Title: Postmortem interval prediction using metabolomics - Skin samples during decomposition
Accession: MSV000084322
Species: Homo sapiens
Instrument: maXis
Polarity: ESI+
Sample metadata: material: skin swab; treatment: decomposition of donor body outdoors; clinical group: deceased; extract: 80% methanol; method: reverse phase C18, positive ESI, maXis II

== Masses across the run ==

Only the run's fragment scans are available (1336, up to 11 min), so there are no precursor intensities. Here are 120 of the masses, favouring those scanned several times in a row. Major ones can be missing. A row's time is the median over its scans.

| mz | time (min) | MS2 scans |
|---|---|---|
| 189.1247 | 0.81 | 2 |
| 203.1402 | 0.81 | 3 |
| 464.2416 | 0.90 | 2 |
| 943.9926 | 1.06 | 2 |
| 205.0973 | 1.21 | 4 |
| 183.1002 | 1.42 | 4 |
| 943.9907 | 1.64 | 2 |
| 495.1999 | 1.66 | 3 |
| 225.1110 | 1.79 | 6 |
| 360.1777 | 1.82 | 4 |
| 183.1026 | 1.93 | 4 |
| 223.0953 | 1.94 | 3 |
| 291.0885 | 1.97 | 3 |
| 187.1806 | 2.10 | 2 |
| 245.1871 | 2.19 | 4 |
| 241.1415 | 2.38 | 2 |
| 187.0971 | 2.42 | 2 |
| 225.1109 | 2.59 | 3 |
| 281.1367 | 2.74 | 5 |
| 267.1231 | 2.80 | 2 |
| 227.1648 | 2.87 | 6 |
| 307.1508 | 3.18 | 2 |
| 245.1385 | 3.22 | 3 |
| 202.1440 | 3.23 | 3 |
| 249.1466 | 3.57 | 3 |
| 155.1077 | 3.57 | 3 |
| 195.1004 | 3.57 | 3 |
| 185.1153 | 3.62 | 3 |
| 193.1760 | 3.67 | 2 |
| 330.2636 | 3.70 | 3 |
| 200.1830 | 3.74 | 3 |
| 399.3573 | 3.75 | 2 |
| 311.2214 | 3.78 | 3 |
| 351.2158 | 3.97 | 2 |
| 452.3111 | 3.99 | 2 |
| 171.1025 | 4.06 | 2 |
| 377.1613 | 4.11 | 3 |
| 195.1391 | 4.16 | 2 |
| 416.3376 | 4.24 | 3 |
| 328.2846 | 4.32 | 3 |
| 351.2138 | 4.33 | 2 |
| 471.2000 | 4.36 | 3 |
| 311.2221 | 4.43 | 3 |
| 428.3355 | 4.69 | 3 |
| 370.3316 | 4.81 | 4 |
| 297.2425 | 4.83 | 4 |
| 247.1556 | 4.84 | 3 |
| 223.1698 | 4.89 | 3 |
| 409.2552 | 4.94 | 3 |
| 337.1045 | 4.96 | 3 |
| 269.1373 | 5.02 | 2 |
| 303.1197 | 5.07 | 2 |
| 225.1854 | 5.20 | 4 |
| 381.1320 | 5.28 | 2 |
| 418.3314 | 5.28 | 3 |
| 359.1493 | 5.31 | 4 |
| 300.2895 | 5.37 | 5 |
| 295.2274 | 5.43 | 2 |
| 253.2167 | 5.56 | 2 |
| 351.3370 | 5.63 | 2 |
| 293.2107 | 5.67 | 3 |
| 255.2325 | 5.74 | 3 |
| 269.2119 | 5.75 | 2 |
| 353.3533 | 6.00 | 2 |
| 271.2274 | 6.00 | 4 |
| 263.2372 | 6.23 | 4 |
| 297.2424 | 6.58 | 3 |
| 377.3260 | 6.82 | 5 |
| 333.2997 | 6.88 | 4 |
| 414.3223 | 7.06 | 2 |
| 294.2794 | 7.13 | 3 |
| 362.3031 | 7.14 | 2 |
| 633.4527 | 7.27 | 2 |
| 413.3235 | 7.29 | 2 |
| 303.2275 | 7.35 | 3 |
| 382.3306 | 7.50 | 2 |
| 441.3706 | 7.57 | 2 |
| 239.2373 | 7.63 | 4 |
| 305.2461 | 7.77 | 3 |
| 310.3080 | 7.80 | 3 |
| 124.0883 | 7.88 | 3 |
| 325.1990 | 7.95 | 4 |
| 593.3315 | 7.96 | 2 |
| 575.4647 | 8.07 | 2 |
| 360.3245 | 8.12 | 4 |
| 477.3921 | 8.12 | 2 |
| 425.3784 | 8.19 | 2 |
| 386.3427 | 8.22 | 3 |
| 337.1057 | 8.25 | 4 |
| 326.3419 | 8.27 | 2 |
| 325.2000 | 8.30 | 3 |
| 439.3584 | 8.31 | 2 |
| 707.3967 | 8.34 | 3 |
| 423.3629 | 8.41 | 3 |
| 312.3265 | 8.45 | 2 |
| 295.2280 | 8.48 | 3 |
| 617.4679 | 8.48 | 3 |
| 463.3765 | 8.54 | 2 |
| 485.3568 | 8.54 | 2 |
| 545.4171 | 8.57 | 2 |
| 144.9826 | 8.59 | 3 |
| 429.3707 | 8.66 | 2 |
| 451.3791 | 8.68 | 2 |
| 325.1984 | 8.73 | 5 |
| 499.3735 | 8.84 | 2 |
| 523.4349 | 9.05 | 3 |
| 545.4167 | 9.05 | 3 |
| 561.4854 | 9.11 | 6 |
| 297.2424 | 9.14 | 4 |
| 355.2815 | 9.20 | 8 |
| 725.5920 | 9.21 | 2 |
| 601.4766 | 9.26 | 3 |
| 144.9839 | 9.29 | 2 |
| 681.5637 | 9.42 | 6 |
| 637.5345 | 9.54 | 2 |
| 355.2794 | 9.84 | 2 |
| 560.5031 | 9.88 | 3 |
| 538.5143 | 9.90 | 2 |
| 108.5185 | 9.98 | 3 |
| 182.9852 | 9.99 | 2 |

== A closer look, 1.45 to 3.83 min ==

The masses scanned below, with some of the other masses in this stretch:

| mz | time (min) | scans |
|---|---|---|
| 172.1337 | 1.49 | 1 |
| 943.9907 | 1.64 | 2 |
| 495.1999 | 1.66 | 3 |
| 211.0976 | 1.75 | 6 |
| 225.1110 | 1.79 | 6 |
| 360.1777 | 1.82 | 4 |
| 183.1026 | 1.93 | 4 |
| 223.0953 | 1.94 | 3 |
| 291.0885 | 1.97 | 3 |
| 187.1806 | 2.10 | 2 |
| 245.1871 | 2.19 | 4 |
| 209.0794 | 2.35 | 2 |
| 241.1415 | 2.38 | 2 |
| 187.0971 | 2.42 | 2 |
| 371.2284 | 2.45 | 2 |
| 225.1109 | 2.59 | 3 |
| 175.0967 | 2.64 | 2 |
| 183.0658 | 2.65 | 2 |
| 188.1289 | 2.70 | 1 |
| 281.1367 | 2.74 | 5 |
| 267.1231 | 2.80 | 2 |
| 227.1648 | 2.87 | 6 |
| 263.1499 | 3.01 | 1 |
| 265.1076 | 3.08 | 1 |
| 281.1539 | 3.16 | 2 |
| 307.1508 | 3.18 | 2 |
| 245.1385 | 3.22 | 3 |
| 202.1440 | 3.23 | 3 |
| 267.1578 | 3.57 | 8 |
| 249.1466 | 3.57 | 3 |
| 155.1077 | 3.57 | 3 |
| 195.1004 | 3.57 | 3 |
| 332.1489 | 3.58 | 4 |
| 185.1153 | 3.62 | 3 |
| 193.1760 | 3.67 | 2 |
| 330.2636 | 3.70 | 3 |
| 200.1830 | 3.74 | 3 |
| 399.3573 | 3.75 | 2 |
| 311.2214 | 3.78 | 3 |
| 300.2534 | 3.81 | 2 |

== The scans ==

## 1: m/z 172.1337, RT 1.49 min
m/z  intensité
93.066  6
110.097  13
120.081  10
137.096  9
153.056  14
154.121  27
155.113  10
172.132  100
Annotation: Likely formula C9H17NO2 ([M+H]+, ion C9H18NO2+).
Structure candidates for C9H17NO2 [M+H]+, most likely first:
0.29 gabapentin, NCC1(CC(=O)O)CCCCC1
0.04 [7-(hydroxymethyl)-3-azabicyclo[3.2.1]octan-6-yl]methanol, OCC1C2CNCC(C2)C1CO
0.04 6-amino-7-methyl-5-oxooctanal, CC(C)C(N)C(=O)CCCC=O
0.63 none of these

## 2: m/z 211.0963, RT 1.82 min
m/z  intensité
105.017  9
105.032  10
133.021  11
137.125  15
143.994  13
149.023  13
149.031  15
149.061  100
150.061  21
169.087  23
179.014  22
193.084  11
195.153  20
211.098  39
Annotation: Composition C11H15O4+; not identified further.
Structure candidates for C11H14O4 [M+H]+, most likely first:
0.17 2-(2-Hydroxyethoxy)ethyl benzoate, O=C(OCCOCCO)c1ccccc1
0.83 none of these

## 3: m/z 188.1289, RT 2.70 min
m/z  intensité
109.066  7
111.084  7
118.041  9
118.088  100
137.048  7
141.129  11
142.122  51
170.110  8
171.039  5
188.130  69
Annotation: Composition C9H18NO3+; not identified further. This scan alone may not settle the call.

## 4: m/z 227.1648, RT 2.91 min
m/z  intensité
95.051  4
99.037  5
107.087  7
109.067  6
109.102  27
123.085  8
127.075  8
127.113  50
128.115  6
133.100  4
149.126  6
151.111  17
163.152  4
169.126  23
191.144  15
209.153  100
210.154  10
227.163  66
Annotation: Likely formula C13H22O3 ([M+H]+, ion C13H23O3+).
Structure candidates for C13H22O3 [M+H]+, most likely first:
0.24 6,6-dimethyl-2,5,10-undecanetrione, CC(=O)CCCC(C)(C)C(=O)CCC(C)=O
0.76 none of these

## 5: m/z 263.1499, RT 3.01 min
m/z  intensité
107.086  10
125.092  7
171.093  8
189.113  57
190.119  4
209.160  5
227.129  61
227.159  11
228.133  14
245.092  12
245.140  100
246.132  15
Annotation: Likely formula C12H22O6 ([M+H]+, ion C12H23O6+). Likely class: Hydroxy acids and derivatives.

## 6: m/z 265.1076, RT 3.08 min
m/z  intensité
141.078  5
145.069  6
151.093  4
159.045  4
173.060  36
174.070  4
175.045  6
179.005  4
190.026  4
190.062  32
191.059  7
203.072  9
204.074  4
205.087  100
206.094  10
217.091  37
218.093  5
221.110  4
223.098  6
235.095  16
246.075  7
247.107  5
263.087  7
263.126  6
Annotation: Composition C14H17O5+; not identified further.
Structure candidates for C14H16O5 [M+H]+, most likely first:
0.13 COC(=O)C=CC=Cc1cc(OC)c(O)c(OC)c1
0.87 none of these

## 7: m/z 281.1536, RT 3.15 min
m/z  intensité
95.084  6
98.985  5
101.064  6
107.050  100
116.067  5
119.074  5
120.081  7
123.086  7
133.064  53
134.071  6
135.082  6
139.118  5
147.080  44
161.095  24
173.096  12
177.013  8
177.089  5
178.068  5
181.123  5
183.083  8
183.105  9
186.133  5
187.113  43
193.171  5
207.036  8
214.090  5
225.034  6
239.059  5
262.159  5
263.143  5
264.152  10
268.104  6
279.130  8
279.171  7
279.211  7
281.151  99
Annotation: Tentative composition C19H21O2+.

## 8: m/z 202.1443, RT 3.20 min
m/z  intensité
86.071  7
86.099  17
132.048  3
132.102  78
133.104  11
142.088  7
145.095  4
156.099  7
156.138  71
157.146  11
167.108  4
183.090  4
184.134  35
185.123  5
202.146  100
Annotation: Likely formula C10H19NO3 ([M+H]+, ion C10H20NO3+). Likely class: Carboxylic acids and derivatives.
Structure candidates for C10H19NO3 [M+H]+, most likely first:
0.06 3-methyl-2-(2-methylpropanoylamino)pentanoic acid, CCC(C)C(NC(=O)C(C)C)C(=O)O
0.04 C4:0 N-Acyl Leucine, CCCC(=O)NC(CC(C)C)C(=O)O
0.90 none of these

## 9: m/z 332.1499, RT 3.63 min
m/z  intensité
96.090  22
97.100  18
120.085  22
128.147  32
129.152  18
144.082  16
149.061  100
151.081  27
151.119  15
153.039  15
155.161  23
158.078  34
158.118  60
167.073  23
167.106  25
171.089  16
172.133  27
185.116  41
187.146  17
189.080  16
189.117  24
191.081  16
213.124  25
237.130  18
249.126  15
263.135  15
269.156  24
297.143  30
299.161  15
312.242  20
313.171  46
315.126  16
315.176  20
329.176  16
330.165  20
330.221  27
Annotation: Tentative composition C18H22NO5+. This scan alone may not settle the call.

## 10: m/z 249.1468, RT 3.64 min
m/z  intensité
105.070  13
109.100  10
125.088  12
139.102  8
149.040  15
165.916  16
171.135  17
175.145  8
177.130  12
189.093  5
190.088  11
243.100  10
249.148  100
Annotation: Tentative composition C15H21O3+. This scan alone may not settle the call.

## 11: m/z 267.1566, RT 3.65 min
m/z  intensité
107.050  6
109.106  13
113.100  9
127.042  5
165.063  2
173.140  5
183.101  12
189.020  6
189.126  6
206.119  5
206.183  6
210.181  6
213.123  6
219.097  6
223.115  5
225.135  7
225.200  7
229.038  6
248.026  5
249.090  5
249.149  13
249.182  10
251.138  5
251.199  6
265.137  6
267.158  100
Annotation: Tentative composition C15H23O4+. This scan alone may not settle the call.

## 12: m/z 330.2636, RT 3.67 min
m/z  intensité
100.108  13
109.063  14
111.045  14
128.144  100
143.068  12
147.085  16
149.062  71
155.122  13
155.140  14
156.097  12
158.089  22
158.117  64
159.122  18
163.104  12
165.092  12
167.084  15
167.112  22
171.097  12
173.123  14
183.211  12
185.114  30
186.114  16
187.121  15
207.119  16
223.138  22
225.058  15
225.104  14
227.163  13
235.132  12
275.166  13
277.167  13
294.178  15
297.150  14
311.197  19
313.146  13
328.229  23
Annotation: Formula candidates: C18H36NO4+ 0.76. Top candidate: [M+H]+ of C18H35NO4. Low-mass fragments fit 128.144 C8H18N+.

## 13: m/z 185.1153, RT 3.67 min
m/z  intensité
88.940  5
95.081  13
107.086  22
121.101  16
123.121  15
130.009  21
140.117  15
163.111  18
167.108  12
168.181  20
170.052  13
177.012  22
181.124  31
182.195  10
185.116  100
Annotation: Tentative composition C10H17O3+. This scan alone may not settle the call.

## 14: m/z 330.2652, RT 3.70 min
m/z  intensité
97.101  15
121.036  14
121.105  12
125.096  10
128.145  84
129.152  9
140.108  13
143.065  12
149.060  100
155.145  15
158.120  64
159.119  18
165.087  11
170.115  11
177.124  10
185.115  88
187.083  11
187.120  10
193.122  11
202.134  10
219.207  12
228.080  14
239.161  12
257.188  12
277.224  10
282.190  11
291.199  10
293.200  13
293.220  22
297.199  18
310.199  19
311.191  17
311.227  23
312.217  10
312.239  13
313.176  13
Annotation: Low-mass fragments fit 128.145 C8H18N+, 97.101 C7H13+.

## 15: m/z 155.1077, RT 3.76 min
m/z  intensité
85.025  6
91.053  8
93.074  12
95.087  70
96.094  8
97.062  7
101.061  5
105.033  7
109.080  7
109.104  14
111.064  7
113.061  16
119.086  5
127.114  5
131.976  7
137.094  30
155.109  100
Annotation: Likely formula C9H14O2 ([M+H]+, ion C9H15O2+). Likely class: Lactones. This scan alone may not settle the call.
Structure candidates for C9H14O2 [M+H]+, most likely first:
0.14 5-pent-1-enyloxolan-2-one, CCCC=CC1CCC(=O)O1
0.03 5-(3-methylbut-1-enyl)oxolan-2-one, CC(C)C=CC1CCC(=O)O1
0.83 none of these

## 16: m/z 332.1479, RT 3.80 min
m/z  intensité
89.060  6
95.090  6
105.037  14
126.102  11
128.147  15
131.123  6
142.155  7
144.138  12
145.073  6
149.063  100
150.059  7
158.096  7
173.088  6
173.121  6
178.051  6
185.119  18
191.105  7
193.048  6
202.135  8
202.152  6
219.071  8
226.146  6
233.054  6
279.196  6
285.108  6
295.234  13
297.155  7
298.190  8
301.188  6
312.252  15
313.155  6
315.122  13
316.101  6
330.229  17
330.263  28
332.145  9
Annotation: Composition C18H22NO5+; not identified further. This scan alone may not settle the call. Much of the strong signal is not assigned to this ion.

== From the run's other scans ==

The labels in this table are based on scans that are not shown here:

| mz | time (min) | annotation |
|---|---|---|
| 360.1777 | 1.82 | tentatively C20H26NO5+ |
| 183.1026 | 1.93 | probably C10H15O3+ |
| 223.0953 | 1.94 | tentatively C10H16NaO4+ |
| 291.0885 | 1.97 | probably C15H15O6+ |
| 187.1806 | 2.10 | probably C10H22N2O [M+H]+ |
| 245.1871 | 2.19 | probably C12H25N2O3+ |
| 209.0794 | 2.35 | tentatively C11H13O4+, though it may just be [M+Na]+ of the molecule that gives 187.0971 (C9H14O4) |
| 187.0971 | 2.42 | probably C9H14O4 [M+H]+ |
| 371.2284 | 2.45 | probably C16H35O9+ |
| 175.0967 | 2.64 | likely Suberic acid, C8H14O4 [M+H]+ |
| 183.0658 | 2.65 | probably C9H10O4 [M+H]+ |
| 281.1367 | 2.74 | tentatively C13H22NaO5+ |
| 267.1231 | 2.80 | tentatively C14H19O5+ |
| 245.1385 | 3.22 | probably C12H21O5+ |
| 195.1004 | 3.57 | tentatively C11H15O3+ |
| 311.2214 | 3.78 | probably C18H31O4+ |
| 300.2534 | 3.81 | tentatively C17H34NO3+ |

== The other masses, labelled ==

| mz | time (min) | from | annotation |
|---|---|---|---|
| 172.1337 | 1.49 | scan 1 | probably C9H17NO2 [M+H]+ |
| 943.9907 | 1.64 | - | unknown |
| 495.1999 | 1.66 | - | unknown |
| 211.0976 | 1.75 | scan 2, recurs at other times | C11H15O4+ (perhaps background, or a peak's tail) |
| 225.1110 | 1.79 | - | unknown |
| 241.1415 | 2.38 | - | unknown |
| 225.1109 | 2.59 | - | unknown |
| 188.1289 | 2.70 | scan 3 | probably C9H18NO3+ |
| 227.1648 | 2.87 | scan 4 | probably C13H22O3 [M+H]+ |
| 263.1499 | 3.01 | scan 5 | probably C12H22O6 [M+H]+ |
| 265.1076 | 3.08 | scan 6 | C14H17O5+ |
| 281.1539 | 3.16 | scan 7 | tentatively C19H21O2+ |
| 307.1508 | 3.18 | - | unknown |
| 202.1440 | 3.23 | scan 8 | probably C10H19NO3 [M+H]+ |
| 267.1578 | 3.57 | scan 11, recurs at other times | tentatively C15H23O4+ (perhaps background, or a peak's tail) |
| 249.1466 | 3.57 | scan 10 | tentatively C15H21O3+ |
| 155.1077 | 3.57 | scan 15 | probably C9H14O2 [M+H]+ |
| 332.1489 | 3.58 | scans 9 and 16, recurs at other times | tentatively C18H22NO5+ (perhaps background, or a peak's tail) |
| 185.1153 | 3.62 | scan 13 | tentatively C10H17O3+ |
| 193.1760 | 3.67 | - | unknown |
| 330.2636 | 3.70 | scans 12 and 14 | unknown |
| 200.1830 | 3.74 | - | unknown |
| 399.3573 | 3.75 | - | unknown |